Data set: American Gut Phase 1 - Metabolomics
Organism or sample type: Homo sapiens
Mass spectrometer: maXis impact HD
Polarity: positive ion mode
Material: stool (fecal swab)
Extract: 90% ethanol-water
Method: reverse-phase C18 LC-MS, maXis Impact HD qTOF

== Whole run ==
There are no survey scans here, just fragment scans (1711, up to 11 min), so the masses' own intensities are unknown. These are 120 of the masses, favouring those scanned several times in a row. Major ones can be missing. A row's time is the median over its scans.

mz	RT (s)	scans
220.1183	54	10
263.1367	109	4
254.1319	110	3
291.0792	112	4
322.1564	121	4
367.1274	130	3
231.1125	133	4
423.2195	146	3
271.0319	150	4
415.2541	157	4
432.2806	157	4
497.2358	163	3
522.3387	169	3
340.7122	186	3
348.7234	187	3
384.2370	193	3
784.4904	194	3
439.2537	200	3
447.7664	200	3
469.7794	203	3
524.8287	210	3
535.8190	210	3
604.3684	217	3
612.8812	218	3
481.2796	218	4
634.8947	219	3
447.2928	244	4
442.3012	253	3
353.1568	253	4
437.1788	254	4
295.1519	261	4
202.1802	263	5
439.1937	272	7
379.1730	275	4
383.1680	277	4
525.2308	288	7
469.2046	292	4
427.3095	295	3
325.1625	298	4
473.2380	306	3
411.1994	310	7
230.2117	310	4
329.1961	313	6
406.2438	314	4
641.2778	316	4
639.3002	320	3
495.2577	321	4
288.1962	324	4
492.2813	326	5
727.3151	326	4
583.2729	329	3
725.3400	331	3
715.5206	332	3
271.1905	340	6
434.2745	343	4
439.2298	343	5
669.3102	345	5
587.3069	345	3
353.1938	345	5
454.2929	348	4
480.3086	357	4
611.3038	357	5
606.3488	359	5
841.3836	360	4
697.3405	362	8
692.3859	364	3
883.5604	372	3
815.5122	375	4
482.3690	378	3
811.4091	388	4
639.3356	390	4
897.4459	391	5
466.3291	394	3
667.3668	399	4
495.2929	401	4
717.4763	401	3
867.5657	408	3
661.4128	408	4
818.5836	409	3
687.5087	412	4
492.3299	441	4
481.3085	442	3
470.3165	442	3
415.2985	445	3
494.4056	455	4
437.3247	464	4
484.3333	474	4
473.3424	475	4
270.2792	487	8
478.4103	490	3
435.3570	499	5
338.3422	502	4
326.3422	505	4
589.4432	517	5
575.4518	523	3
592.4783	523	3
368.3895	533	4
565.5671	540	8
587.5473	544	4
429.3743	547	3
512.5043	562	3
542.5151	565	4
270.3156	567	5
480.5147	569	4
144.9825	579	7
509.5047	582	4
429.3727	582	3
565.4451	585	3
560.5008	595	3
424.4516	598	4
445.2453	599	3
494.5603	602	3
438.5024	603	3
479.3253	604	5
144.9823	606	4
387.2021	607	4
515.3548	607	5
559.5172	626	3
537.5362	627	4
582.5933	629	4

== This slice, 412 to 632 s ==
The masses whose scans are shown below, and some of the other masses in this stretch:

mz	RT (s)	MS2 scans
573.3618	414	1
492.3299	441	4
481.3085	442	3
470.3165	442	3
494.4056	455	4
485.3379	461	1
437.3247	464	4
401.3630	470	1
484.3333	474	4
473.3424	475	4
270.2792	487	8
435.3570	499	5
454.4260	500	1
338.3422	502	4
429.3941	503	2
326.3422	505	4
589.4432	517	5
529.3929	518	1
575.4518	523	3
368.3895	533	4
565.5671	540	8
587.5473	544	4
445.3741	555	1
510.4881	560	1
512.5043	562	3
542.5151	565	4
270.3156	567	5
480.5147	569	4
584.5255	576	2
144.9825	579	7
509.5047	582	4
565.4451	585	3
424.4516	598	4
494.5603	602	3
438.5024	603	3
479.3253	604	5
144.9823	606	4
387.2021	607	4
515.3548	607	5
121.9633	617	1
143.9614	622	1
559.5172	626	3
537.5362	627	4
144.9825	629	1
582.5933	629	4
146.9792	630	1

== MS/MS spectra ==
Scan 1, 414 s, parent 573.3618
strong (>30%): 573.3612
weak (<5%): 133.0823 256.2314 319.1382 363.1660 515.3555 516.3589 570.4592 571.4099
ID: Likely formula C28H54O10 ([M+Na]+, ion C28H54NaO10+).
Possible structures for C28H54O10 [M+Na]+ (probability): CCCCCCCCCCCCCC(=O)OCCOCCOCCOCCOCCOCCOCC(=O)O (in silico) (22%); none of these (78%)
Fragment ions: 573.3612 C28H54NaO10+ (precursor); 363.1660 C16H27O9+; 319.1382 C14H23O8+

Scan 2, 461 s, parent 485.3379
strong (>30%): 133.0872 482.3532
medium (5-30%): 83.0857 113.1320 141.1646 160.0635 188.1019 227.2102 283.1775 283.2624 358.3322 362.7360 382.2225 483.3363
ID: Low-mass fragments fit 113.1320 C8H17+, 83.0857 C6H11+.

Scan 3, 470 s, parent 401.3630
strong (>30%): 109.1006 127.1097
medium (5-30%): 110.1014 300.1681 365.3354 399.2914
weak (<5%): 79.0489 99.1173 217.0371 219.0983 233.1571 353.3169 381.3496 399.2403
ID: Composition C24H49O4+; not identified further. This ion alone may not settle the call.
Fragment ions: 109.1006 C8H13+; 99.1173 C7H15+

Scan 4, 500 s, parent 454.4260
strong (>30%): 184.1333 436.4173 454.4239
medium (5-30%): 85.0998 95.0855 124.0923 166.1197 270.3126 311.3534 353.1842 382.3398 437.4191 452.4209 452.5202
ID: Composition C28H56NO3+; not identified further. A better scan would help confirm this.

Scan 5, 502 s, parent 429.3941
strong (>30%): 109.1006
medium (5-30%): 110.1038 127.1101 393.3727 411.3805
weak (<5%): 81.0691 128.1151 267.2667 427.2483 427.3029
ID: Likely formula C26H52O4 ([M+H]+, ion C26H53O4+). Class: Fatty Acyls.
Fragment ions: 411.3805 C26H51O3+; 393.3727 C26H49O2+; 267.2667 C18H35O+; 109.1006 C8H13+

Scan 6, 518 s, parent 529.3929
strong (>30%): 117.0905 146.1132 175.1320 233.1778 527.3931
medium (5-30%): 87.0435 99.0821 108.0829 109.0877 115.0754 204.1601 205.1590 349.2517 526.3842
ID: Low-mass fragments fit 115.0754 C6H11O2+, 87.0435 C4H7O2+.

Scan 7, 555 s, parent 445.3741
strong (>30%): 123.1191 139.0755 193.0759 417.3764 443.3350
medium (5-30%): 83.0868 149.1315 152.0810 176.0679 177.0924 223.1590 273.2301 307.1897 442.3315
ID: Low-mass fragments fit 152.0810 C7H10N3O+, 149.1315 C11H17+.

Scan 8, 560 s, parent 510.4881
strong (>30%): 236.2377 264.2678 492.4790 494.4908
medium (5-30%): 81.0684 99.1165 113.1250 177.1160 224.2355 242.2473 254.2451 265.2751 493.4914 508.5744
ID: ceramide; Cer 32:1;O2; C32H63NO3; [M+H]+. Sum composition; the individual chains are not resolved.
Fragment ions: 492.4790 C32H62NO2+; 264.2678 C18H34N+; 242.2473 C15H32NO+; 236.2377 C16H30N+; 224.2355 C15H30N+; 99.1165 C7H15+

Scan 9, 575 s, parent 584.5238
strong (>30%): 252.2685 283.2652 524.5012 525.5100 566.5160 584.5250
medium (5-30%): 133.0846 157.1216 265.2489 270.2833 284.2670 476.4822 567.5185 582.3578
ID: Composition C35H70NO5+; not identified further.
Fragment ions: 584.5250 C35H70NO5+ (precursor); 566.5160 C35H68NO4+; 524.5012 C33H66NO3+; 476.4822 C32H62NO+; 252.2685 C17H34N+; 157.1216 C9H17O2+

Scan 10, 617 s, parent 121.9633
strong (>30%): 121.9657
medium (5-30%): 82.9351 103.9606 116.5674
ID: Likely inorganic or metal-containing ion. A better scan would help confirm this.

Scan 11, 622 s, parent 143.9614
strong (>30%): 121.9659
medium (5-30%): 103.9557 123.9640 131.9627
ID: Likely inorganic or metal-containing ion.

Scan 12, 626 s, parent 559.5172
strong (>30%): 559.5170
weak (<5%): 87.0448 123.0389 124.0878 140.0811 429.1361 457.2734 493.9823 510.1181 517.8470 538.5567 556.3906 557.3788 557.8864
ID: Best ion formula, uncertain: C34H68N2NaO2+. This ion alone may not settle the call.

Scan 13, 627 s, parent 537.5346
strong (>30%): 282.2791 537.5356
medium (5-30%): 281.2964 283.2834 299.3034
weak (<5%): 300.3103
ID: Tentatively N-[2-(hexadecanoylamino)ethyl]hexadecanamide, CCCCCCCCCCCCCCCC(=O)NCCNC(=O)CCCCCCCCCCCCCCC or a related isomer (C34H68N2O2, [M+H]+). Class: Fatty Acyls.
Fragment ions: 537.5356 C34H69N2O2+ (precursor); 299.3034 C18H39N2O+; 282.2791 C18H36NO+

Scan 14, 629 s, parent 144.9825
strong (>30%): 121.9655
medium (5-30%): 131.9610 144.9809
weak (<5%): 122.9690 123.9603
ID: Likely inorganic or metal-containing ion.

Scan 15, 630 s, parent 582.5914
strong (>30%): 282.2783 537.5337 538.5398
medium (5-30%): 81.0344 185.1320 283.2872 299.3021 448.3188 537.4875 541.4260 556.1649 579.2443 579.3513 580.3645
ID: Tentatively N-[2-(hexadecanoylamino)ethyl]octadecanamide, CCCCCCCCCCCCCCCCCC(=O)NCCNC(=O)CCCCCCCCCCCCCCC or a related isomer (C36H72N2O2, [M+NH4]+).
Fragment ions: 537.5337 C34H69N2O2+; 282.2783 C18H36NO+; 185.1320 C14H17+

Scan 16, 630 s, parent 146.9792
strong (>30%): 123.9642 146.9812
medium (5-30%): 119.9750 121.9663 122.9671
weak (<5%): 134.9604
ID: Likely inorganic or metal-containing ion.

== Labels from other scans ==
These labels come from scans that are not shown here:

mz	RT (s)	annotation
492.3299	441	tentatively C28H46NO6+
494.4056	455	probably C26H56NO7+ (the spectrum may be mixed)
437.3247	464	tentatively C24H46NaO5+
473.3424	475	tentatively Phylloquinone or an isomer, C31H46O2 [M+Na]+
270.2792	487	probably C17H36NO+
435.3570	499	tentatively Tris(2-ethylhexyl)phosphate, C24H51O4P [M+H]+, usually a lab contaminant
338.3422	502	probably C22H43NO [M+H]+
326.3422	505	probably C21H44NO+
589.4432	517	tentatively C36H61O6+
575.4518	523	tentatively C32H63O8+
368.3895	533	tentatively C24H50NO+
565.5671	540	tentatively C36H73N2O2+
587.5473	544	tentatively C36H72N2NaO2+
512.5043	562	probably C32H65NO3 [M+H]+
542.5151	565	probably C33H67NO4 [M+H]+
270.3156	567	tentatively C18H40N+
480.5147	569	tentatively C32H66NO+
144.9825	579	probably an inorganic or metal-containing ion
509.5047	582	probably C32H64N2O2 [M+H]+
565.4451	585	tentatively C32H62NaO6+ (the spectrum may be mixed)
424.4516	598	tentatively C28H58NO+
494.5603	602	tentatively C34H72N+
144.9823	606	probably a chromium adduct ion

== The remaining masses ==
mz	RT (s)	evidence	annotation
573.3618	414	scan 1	probably C28H54O10 [M+Na]+
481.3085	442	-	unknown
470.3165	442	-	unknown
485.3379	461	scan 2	unknown
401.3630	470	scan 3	probably C24H49O4+
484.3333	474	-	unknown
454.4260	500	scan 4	probably C28H56NO3+
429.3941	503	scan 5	probably C26H52O4 [M+H]+
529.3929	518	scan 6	unknown
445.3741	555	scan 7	unknown
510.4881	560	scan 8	Cer 32:1;O2, C32H63NO3 [M+H]+
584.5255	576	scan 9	C35H70NO5+
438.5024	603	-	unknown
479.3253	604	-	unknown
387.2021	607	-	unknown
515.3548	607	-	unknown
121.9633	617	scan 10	probably an inorganic or metal-containing ion
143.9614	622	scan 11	probably an inorganic or metal-containing ion
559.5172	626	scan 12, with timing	probably [M+Na]+ of the molecule that gives 537.5362 (tentatively N-[2-(hexadecanoylamino)ethyl]hexadecanamide or an isomer), usually a lab contaminant
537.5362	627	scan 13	tentatively N-[2-(hexadecanoylamino)ethyl]hexadecanamide or an isomer, C34H68N2O2 [M+H]+, usually a lab contaminant
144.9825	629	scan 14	probably an inorganic or metal-containing ion
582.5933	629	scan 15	tentatively N-[2-(hexadecanoylamino)ethyl]octadecanamide or an isomer, C36H72N2O2 [M+NH4]+, usually a lab contaminant
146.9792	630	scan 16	probably an inorganic or metal-containing ion

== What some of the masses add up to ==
- At 627 s, 2 masses probably come from one molecule, tentatively N-[2-(hexadecanoylamino)ethyl]hexadecanamide or an isomer (C34H68N2O2), usually a lab contaminant: 537.5362 [M+H]+ and 559.5172 [M+Na]+.